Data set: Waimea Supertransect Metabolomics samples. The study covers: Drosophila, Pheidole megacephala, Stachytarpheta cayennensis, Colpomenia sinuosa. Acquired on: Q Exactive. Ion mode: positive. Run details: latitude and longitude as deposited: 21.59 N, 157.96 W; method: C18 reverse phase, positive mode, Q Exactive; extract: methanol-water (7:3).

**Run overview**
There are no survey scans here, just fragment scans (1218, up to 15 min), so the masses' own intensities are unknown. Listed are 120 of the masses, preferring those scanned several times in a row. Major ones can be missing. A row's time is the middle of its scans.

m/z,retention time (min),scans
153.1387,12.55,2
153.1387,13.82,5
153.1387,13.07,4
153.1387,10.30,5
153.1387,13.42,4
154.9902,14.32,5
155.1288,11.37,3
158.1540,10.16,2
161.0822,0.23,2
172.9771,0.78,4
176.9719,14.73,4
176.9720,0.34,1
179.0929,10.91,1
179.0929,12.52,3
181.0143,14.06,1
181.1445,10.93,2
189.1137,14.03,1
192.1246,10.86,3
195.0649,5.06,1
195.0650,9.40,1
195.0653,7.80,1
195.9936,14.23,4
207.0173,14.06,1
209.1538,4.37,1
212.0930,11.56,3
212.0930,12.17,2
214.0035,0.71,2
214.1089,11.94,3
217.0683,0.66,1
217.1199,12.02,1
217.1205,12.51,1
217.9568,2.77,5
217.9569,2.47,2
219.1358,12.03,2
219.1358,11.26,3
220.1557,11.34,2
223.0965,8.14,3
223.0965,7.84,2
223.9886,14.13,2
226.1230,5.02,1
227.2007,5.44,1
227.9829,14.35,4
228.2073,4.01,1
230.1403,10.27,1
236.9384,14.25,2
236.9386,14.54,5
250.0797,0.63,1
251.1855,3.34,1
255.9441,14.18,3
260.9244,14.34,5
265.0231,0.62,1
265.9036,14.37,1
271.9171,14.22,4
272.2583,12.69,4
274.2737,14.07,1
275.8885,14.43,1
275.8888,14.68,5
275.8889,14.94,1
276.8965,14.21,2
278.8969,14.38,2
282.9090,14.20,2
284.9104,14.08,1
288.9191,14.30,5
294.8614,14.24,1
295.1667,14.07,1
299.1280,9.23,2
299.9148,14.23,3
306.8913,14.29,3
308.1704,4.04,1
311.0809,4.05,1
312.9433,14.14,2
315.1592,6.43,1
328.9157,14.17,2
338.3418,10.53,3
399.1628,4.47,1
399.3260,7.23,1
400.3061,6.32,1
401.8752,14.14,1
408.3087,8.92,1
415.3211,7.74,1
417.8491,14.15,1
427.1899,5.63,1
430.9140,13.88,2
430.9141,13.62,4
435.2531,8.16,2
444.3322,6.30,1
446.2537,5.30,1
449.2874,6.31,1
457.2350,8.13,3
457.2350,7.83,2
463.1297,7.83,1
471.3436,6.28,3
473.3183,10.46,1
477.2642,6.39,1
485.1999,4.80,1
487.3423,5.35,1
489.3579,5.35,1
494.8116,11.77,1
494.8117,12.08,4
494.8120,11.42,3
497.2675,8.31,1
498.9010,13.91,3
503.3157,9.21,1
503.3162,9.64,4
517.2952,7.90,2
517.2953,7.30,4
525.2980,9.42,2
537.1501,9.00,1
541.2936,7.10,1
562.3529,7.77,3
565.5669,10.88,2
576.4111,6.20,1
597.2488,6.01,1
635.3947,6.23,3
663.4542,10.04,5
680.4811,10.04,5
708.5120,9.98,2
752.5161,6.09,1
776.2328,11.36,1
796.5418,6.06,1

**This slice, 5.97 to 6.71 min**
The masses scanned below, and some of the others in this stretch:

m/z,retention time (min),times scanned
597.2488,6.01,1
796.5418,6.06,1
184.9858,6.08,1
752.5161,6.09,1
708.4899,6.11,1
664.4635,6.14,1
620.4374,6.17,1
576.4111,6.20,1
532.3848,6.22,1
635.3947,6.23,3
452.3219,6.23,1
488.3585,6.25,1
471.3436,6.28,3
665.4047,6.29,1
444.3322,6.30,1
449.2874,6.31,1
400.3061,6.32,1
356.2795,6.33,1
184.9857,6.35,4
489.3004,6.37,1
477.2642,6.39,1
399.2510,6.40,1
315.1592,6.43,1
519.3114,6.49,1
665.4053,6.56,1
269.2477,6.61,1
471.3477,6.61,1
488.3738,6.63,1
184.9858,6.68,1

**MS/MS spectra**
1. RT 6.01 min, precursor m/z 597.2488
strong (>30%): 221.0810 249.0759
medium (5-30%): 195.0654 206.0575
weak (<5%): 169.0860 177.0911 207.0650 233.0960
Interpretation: Ranked ion formulas (unconfirmed): C36H37O8+, score 0.66. If right, neutral C36H36O8, [M+H]+. If C36H37O8+: peaks explained: 249.0759 C13H13O5+, 221.0810 C12H13O4+, 195.0654 C10H11O4+, 177.0911 C11H13O2+, 169.0860 C9H13O3+.

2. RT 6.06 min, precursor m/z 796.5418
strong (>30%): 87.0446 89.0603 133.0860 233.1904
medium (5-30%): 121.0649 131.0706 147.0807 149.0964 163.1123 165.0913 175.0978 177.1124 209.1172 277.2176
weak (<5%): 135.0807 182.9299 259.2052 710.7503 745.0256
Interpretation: Ion C40H78NO14+, likely [M+NH4]+ of C40H74O14; structure open.
Possible structures for C40H74O14 [M+NH4]+ (probability):
- 0.48 Triton X-100.13, CC(C)(C)CC(C)(C)c1ccc(OCCOCCOCCOCCOCCOCCOCCOCCOCCOCCOCCOCCOCCO)cc1
- 0.15 CCCCCCCCc1ccc(OCCOCCOCCOCCOCCOCCOCCOCCOCCOCCOCCOCCOCCO)cc1
- 0.37 something else
Assigned peaks:
- 87.0446 = C4H7O2+
- 89.0603 = C4H9O2+
- 121.0649 = C8H9O+
- 131.0706 = C6H11O3+
- 133.0860 = C6H13O3+
- 147.0807 = C10H11O+
- 149.0964 = C10H13O+
- 163.1123 = C11H15O+
- 165.0913 = C10H13O2+
- 175.0978 = C8H15O4+
- 177.1124 = C8H17O4+
- 209.1172 = C12H17O3+
- 233.1904 = C16H25O+
- 259.2052 = C18H27O+
- 277.2176 = C18H29O2+

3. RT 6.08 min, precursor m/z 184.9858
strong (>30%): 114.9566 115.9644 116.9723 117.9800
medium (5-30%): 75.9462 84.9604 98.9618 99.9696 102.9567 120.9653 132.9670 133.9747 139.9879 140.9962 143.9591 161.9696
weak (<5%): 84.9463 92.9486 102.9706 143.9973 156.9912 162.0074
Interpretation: Likely inorganic or metal-containing ion.

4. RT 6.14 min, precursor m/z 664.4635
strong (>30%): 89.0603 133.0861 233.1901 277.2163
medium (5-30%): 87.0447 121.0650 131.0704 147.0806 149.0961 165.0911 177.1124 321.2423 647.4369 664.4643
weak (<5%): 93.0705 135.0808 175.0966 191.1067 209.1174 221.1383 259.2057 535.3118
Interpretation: Level 3: related to the [M+NH4]+ ion of Nonoxynol-9, CCCCCCCCCc1ccc(OCCOCCOCCOCCOCCOCCOCCOCCOCCO)cc1, with +CH2O (+30.0106 Da). Formula C34H62O11, [M+NH4]+. Treat the relationship as a lead only.
Assigned peaks:
- 87.0447 = C4H7O2+
- 89.0603 = C4H9O2+
- 93.0705 = C7H9+
- 121.0650 = C8H9O+
- 131.0704 = C6H11O3+
- 133.0861 = C6H13O3+
- 135.0808 = C9H11O+
- 147.0806 = C10H11O+
- 149.0961 = C10H13O+
- 165.0911 = C10H13O2+
- 175.0966 = C8H15O4+
- 177.1124 = C8H17O4+
- 191.1067 = C12H15O2+
- 209.1174 = C12H17O3+
- 221.1383 = C10H21O5+
- 277.2163 = C18H29O2+
- 321.2423 = C20H33O3+
- 647.4369 = C34H63O11+ loss of NH3
- 664.4643 = C34H66NO11+ (precursor)

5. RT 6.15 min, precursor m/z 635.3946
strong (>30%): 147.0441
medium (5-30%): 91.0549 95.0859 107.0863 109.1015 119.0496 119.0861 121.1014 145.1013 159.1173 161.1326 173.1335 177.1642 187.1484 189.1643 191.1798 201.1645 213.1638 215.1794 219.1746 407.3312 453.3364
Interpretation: Ion C39H55O7+, likely [M+H]+ of C39H54O7; structure open. Likely class: Prenol lipids.
Possible structures for C39H54O7 [M+H]+ (probability):
- 0.17 3-O-trans-p-coumaroyltormentic acid, CC1CCC2(C(=O)O)CCC3(C)C(=CCC4C5(C)CC(O)C(OC(=O)C=Cc6ccc(O)cc6)C(C)(C)C5CCC43C)C2C1(C)O
- 0.04 3-O-Coumaroylarjunolic acid, CC1(C)CCC2(C(=O)O)CCC3(C)C(=CCC4C5(C)CC(O)C(OC(=O)C=Cc6ccc(O)cc6)C(C)(CO)C5CCC43C)C2C1
- 0.04 CC1(C)CCC2(C(=O)O)CCC3(C)C(=CCC4C5(C)CC(O)C(O)C(C)(COC(=O)C=Cc6ccc(O)cc6)C5CCC43C)C2C1
- 0.03 3-O-Coumaroylasiatic acid, CC1CCC2(C(=O)O)CCC3(C)C(=CCC4C5(C)CC(O)C(OC(=O)C=Cc6ccc(O)cc6)C(C)(CO)C5CCC43C)C2C1C
- 0.72 something else
Assigned peaks:
- 91.0549 = C7H7+
- 95.0859 = C7H11+
- 107.0863 = C8H11+
- 109.1015 = C8H13+
- 119.0496 = C8H7O+
- 119.0861 = C9H11+
- 121.1014 = C9H13+
- 145.1013 = C11H13+
- 147.0441 = C9H7O2+
- 159.1173 = C12H15+
- 161.1326 = C12H17+
- 173.1335 = C13H17+
- 177.1642 = C13H21+
- 187.1484 = C14H19+
- 189.1643 = C14H21+
- 191.1798 = C14H23+
- 201.1645 = C15H21+
- 213.1638 = C16H21+
- 215.1794 = C16H23+
- 219.1746 = C15H23O+
- 407.3312 = C29H43O+
- 453.3364 = C30H45O3+ loss of C9H10O4

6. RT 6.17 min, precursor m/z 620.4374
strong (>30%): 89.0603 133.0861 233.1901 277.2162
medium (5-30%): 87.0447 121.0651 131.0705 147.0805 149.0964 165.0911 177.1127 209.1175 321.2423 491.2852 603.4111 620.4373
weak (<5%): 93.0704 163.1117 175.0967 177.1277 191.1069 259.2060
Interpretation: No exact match. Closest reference: Nonoxynol-9, CCCCCCCCCc1ccc(OCCOCCOCCOCCOCCOCCOCCOCCOCCO)cc1 ([M+NH4]+ 634.4525), shifted by -14.0157 (-CH2). So [M+NH4]+ of C32H58O10. Reads as one CH2 fewer (demethylated form or lower homolog). The scaffold is a hypothesis.
Assigned peaks:
- 87.0447 = C4H7O2+
- 89.0603 = C4H9O2+
- 93.0704 = C7H9+
- 121.0651 = C8H9O+
- 131.0705 = C6H11O3+
- 133.0861 = C6H13O3+
- 147.0805 = C10H11O+
- 149.0964 = C10H13O+
- 163.1117 = C11H15O+
- 165.0911 = C10H13O2+
- 175.0967 = C8H15O4+
- 177.1127 = C8H17O4+
- 191.1069 = C12H15O2+
- 209.1175 = C12H17O3+
- 233.1901 = C16H25O+
- 259.2060 = C18H27O+
- 277.2162 = C18H29O2+
- 321.2423 = C20H33O3+
- 491.2852 = C24H43O10+ loss of C8H19N
- 603.4111 = C32H59O10+ loss of NH3
- 620.4373 = C32H62NO10+ (precursor)

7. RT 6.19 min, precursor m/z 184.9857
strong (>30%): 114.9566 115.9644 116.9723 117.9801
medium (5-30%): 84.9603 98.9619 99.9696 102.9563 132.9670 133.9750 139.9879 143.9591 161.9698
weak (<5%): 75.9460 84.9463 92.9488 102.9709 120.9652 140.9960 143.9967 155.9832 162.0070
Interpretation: Likely inorganic or metal-containing ion.

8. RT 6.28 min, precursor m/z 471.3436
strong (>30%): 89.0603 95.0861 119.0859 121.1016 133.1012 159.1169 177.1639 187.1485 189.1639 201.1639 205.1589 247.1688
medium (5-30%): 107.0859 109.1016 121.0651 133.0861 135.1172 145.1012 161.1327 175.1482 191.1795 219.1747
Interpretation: Fragments with one fitting formula: 161.1327 C12H17+, 159.1169 C12H15+, 145.1012 C11H13+, 135.1172 C10H15+, 133.1012 C10H13+, 121.1016 C9H13+, 121.0651 C8H9O+, 119.0859 C9H11+, 109.1016 C8H13+, 107.0859 C8H11+, 95.0861 C7H11+, 89.0603 C4H9O2+.

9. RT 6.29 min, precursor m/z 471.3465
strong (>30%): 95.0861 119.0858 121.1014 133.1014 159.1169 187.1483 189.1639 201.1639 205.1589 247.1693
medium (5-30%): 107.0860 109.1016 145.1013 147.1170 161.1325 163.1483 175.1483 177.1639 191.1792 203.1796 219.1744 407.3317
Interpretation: The ion is C30H47O4+. This scan alone may not settle the call.
Assigned peaks:
- 95.0861 = C7H11+
- 107.0860 = C8H11+
- 109.1016 = C8H13+
- 119.0858 = C9H11+
- 121.1014 = C9H13+
- 133.1014 = C10H13+
- 145.1013 = C11H13+
- 147.1170 = C11H15+
- 159.1169 = C12H15+
- 161.1325 = C12H17+
- 163.1483 = C12H19+
- 175.1483 = C13H19+
- 177.1639 = C13H21+
- 187.1483 = C14H19+
- 189.1639 = C14H21+
- 191.1792 = C14H23+
- 201.1639 = C15H21+
- 203.1796 = C15H23+
- 205.1589 = C14H21O+
- 219.1744 = C15H23O+
- 247.1693 = C16H23O2+
- 407.3317 = C29H43O+ loss of CH2O2 + H2O

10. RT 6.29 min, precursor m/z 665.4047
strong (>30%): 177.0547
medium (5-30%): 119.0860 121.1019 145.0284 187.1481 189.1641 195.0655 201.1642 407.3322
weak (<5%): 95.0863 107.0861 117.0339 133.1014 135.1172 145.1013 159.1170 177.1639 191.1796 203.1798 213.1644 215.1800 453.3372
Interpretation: Ion C40H57O8+, likely [M+H]+ of C40H56O8; structure open.
Possible structures for C40H56O8 [M+H]+ (probability):
- 0.14 3-O-trans-Feruloyleuscaphic acid, COc1cc(C=CC(=O)OC2C(O)CC3(C)C(CCC4(C)C3CC=C3C5C(C(=O)O)(CCC(C)C5(C)O)CCC34C)C2(C)C)ccc1O
- 0.03 COc1cc(C=CC(=O)OCC2(C)C(O)C(O)CC3(C)C2CCC2(C)C3CC=C3C4CC(C)(C)CCC4(C(=O)O)CCC32C)ccc1O (in silico)
- 0.83 something else
Assigned peaks:
- 95.0863 = C7H11+
- 107.0861 = C8H11+
- 117.0339 = C8H5O+
- 119.0860 = C9H11+
- 121.1019 = C9H13+
- 145.0284 = C9H5O2+
- 145.1013 = C11H13+
- 159.1170 = C12H15+
- 177.0547 = C10H9O3+
- 187.1481 = C14H19+
- 189.1641 = C14H21+
- 191.1796 = C14H23+
- 195.0655 = C10H11O4+
- 201.1642 = C15H21+
- 213.1644 = C16H21+
- 215.1800 = C16H23+
- 407.3322 = C29H43O+
- 453.3372 = C30H45O3+

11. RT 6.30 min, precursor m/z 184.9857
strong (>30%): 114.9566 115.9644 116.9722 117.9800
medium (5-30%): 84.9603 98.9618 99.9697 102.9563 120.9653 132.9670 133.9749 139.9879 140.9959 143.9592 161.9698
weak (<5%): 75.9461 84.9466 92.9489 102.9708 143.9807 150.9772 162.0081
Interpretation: Likely inorganic or metal-containing ion.

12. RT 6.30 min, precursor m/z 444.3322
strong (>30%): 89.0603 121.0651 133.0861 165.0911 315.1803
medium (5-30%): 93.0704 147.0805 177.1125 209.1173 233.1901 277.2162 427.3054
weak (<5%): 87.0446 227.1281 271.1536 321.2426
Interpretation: [M+NH4]+ of C24H42O6, probably CC(C)(C)CC(C)(C)c1ccc(OCCOCCOCCOCCOCCO)cc1.
Possible structures for C24H42O6 [M+NH4]+ (probability):
- 0.77 CC(C)(C)CC(C)(C)c1ccc(OCCOCCOCCOCCOCCO)cc1
- 0.23 something else
Assigned peaks:
- 93.0704 = C7H9+
- 121.0651 = C8H9O+
- 147.0805 = C10H11O+
- 165.0911 = C10H13O2+
- 209.1173 = C12H17O3+
- 227.1281 = C12H19O4+
- 233.1901 = C16H25O+ (piece *CCOc1ccc(C(C)(C)CC(C)(C)C)cc1)
- 271.1536 = C14H23O5+ loss of C10H23NO
- 315.1803 = C16H27O6+ (piece *c1ccc(OCCOCCOCCOCCOCCO)cc1)
- 427.3054 = C24H43O6+ loss of NH3

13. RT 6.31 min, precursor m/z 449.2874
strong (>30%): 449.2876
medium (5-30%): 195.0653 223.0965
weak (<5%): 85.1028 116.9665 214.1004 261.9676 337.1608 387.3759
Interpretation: Appears at about the same time as scan 12, and together they fit one molecule, C24H42O6, as [M+NH4]+ there and [M+Na]+ here. [M+Na]+ of C24H42O6, probably CC(C)(C)CC(C)(C)c1ccc(OCCOCCOCCOCCOCCO)cc1. Another ion of the same compound would help confirm this.
Assigned peaks:
- 195.0653 = C10H11O4+
- 214.1004 = C14H14O2+•
- 223.0965 = C12H15O4+
- 449.2876 = C24H42NaO6+ (precursor)

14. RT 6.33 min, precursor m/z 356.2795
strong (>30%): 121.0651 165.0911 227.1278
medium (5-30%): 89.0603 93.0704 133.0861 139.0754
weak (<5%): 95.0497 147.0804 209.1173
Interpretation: The ion is C20H38NO4+.
Assigned peaks:
- 93.0704 = C7H9+
- 121.0651 = C8H9O+
- 139.0754 = C8H11O2+
- 147.0804 = C10H11O+
- 165.0911 = C10H13O2+
- 227.1278 = C12H19O4+ loss of C8H19N

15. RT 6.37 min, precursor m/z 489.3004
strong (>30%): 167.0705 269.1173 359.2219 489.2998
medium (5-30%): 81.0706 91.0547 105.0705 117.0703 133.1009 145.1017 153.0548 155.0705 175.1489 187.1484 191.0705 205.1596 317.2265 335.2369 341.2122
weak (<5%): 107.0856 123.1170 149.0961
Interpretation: Precursor ion composition C32H41O4+; no structure assigned.
Assigned peaks:
- 81.0706 = C6H9+
- 91.0547 = C7H7+
- 105.0705 = C8H9+
- 107.0856 = C8H11+
- 117.0703 = C9H9+
- 123.1170 = C9H15+
- 133.1009 = C10H13+
- 145.1017 = C11H13+
- 149.0961 = C10H13O+
- 153.0548 = C8H9O3+
- 155.0705 = C8H11O3+
- 167.0705 = C9H11O3+
- 175.1489 = C13H19+
- 187.1484 = C14H19+
- 191.0705 = C11H11O3+
- 205.1596 = C14H21O+
- 269.1173 = C17H17O3+
- 317.2265 = C24H29+ loss of C8H12O4
- 335.2369 = C24H31O+ loss of C8H10O3
- 341.2122 = C22H29O3+ loss of C10H12O
- 359.2219 = C22H31O4+ loss of C10H10
- 489.2998 = C32H41O4+ (precursor)

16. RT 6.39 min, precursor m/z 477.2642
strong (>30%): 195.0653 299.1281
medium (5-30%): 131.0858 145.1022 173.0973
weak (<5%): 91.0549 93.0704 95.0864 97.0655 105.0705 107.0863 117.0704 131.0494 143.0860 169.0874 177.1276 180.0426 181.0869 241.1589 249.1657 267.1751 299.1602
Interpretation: Ranked ion formulas (unconfirmed): C30H37O5+, score 0.80. If C30H37O5+: fragment formulas: 299.1281 C18H19O4+, 267.1751 C19H23O+, 195.0653 C10H11O4+, 173.0973 C12H13O+, 145.1022 C11H13+, 143.0860 C11H11+, 131.0858 C10H11+, 105.0705 C8H9+, 95.0864 C7H11+.

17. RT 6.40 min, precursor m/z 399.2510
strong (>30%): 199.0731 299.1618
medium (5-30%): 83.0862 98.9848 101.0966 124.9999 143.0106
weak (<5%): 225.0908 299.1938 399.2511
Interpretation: Level 2: Tri(butoxyethyl)phosphate | C18H39O7P | [M+H]+ | CCCCOCCOP(=O)(OCCOCCCC)OCCOCCCC.
Assigned peaks:
- 83.0862 = C6H11+
- 98.9848 = H4O4P+
- 101.0966 = C6H13O+ (piece *CCOCCCC)
- 124.9999 = C2H6O4P+
- 143.0106 = C2H8O5P+
- 199.0731 = C6H16O5P+
- 299.1618 = C12H28O6P+ (piece *OP(=O)(OCCOCCCC)OCCOCCCC)
- 399.2511 = C18H40O7P+ (precursor)

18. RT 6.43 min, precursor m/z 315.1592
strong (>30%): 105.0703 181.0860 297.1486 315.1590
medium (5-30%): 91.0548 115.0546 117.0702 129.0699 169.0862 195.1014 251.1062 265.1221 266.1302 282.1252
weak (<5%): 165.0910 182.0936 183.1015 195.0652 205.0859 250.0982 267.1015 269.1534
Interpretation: The ion is C19H23O4+.
Assigned peaks:
- 91.0548 = C7H7+
- 105.0703 = C8H9+
- 115.0546 = C9H7+
- 117.0702 = C9H9+ loss of C10H14O4
- 129.0699 = C10H9+ loss of C9H14O4
- 165.0910 = C10H13O2+ loss of C9H10O2
- 169.0862 = C9H13O3+ loss of C10H10O
- 181.0860 = C10H13O3+ loss of C9H10O
- 183.1015 = C10H15O3+ loss of C9H8O
- 195.0652 = C10H11O4+ loss of C9H12
- 195.1014 = C11H15O3+ loss of C8H8O
- 205.0859 = C12H13O3+ loss of C7H10O
- 251.1062 = C17H15O2+
- 265.1221 = C18H17O2+
- 266.1302 = C18H18O2+•
- 267.1015 = C17H15O3+
- 269.1534 = C18H21O2+ loss of CH2O2
- 282.1252 = C18H18O3+•
- 297.1486 = C19H21O3+ loss of H2O
- 315.1590 = C19H23O4+ (precursor)

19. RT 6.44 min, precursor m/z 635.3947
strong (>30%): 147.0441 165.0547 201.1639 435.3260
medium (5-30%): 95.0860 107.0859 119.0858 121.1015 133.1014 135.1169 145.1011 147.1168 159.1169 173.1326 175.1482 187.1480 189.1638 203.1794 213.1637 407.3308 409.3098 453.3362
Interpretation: Ion C39H55O7+, likely [M+H]+ of C39H54O7; structure open.
Assigned peaks:
- 95.0860 = C7H11+
- 107.0859 = C8H11+
- 119.0858 = C9H11+
- 121.1015 = C9H13+
- 133.1014 = C10H13+
- 135.1169 = C10H15+
- 145.1011 = C11H13+
- 147.0441 = C9H7O2+
- 147.1168 = C11H15+
- 159.1169 = C12H15+
- 165.0547 = C9H9O3+
- 173.1326 = C13H17+
- 175.1482 = C13H19+
- 187.1480 = C14H19+
- 189.1638 = C14H21+
- 201.1639 = C15H21+
- 203.1794 = C15H23+
- 213.1637 = C16H21+
- 407.3308 = C29H43O+
- 409.3098 = C28H41O2+
- 435.3260 = C30H43O2+
- 453.3362 = C30H45O3+ loss of C9H10O4

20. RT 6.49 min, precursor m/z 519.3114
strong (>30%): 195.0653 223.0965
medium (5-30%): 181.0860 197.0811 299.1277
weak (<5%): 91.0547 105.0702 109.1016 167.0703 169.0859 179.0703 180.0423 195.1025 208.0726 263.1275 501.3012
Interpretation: Ion formula probably C33H43O5+.
Assigned peaks:
- 91.0547 = C7H7+
- 181.0860 = C10H13O3+
- 195.0653 = C10H11O4+
- 197.0811 = C10H13O4+
- 223.0965 = C12H15O4+
- 299.1277 = C18H19O4+

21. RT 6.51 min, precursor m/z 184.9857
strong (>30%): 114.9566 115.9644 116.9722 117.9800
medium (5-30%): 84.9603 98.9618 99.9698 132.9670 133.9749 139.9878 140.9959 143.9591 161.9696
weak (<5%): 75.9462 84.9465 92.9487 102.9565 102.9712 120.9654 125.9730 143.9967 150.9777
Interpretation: Likely inorganic or metal-containing ion.

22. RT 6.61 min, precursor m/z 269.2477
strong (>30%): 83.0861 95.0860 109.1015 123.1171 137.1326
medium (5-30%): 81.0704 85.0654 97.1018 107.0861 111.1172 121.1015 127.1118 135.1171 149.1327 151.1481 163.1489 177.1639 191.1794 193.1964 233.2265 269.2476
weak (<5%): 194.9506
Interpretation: Ion C17H33O2+, likely [M+H]+ of C17H32O2; structure open.
Assigned peaks:
- 81.0704 = C6H9+ loss of C11H24O2
- 83.0861 = C6H11+ loss of C11H22O2
- 85.0654 = C5H9O+ loss of C12H24O
- 95.0860 = C7H11+ loss of C10H22O2
- 97.1018 = C7H13+ loss of C10H20O2
- 107.0861 = C8H11+
- 109.1015 = C8H13+ loss of C9H20O2
- 111.1172 = C8H15+ loss of C9H18O2
- 121.1015 = C9H13+
- 123.1171 = C9H15+ loss of C8H18O2
- 127.1118 = C8H15O+ loss of C9H18O
- 135.1171 = C10H15+
- 137.1326 = C10H17+ loss of C7H16O2
- 151.1481 = C11H19+ loss of C6H14O2
- 191.1794 = C14H23+
- 193.1964 = C14H25+ loss of C3H8O2
- 233.2265 = C17H29+ loss of 2 H2O
- 269.2476 = C17H33O2+ (precursor)

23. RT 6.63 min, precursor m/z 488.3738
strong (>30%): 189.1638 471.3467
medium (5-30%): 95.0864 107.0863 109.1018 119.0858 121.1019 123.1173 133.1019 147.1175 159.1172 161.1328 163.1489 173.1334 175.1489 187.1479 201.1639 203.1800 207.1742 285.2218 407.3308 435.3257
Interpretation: The ion is C30H50NO4+.
Assigned peaks:
- 95.0864 = C7H11+
- 107.0863 = C8H11+
- 109.1018 = C8H13+
- 119.0858 = C9H11+
- 121.1019 = C9H13+
- 123.1173 = C9H15+
- 133.1019 = C10H13+
- 147.1175 = C11H15+
- 159.1172 = C12H15+
- 161.1328 = C12H17+
- 163.1489 = C12H19+
- 173.1334 = C13H17+
- 175.1489 = C13H19+
- 187.1479 = C14H19+
- 189.1638 = C14H21+
- 201.1639 = C15H21+
- 203.1800 = C15H23+
- 207.1742 = C14H23O+
- 285.2218 = C20H29O+
- 407.3308 = C29H43O+
- 435.3257 = C30H43O2+ loss of 2 H2O + NH3
- 471.3467 = C30H47O4+ loss of NH3

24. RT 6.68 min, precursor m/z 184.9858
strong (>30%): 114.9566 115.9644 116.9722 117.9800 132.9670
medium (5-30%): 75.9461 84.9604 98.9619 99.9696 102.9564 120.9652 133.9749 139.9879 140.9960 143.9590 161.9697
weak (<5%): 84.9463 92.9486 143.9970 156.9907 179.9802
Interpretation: Likely inorganic or metal-containing ion.

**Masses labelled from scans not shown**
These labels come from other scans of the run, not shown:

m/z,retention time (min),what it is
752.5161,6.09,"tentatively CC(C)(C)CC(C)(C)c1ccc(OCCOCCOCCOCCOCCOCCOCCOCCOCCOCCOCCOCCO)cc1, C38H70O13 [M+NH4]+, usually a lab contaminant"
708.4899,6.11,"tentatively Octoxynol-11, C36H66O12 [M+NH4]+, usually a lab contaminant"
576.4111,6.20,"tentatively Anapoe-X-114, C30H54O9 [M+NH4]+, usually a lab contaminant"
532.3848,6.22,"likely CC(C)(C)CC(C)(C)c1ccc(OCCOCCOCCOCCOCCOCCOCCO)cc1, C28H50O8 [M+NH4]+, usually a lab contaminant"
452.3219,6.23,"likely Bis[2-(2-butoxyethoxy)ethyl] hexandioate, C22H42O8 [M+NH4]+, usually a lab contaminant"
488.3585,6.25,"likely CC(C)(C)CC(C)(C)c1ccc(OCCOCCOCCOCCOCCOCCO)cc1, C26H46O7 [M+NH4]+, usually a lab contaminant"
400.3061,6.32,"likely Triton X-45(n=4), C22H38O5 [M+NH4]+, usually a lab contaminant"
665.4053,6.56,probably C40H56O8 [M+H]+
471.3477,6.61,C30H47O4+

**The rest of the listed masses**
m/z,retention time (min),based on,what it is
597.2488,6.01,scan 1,unknown
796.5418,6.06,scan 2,"probably C40H74O14 [M+NH4]+, in a PEG-type series, so probably a contaminant"
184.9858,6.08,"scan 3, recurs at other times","probably an inorganic or metal-containing ion (perhaps background, or a peak's tail)"
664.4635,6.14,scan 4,"probably C34H62O11 [M+NH4]+, in a PEG-type series, so probably a contaminant"
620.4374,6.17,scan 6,"probably C32H58O10 [M+NH4]+, in a PEG-type series, so probably a contaminant"
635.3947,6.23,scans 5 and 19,probably C39H54O7 [M+H]+
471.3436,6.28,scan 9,probably C30H47O4+
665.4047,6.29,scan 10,probably C40H56O8 [M+H]+
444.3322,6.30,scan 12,"likely CC(C)(C)CC(C)(C)c1ccc(OCCOCCOCCOCCOCCO)cc1, C24H42O6 [M+NH4]+, usually a lab contaminant"
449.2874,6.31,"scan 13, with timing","probably [M+Na]+ of the molecule that gives 444.3322 (likely CC(C)(C)CC(C)(C)c1ccc(OCCOCCOCCOCCOCCO)cc1), usually a lab contaminant"
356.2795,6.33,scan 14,"C20H38NO4+, in a PEG-type series, so probably a contaminant"
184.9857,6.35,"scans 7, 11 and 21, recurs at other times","probably an inorganic or metal-containing ion (perhaps background, or a peak's tail)"
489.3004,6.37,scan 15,C32H41O4+
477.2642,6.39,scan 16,unknown
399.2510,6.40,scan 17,"putatively Tri(butoxyethyl)phosphate, C18H39O7P [M+H]+, usually a lab contaminant"
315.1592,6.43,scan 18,C19H23O4+
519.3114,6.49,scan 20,tentatively C33H43O5+
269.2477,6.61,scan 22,probably C17H32O2 [M+H]+
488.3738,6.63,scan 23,C30H50NO4+
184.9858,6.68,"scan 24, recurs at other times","probably an inorganic or metal-containing ion (perhaps background, or a peak's tail)"

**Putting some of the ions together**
- At 6.30 min, 2 masses probably come from one molecule, likely CC(C)(C)CC(C)(C)c1ccc(OCCOCCOCCOCCOCCO)cc1 (C24H42O6), usually a lab contaminant: 444.3322 [M+NH4]+ and 449.2874 [M+Na]+.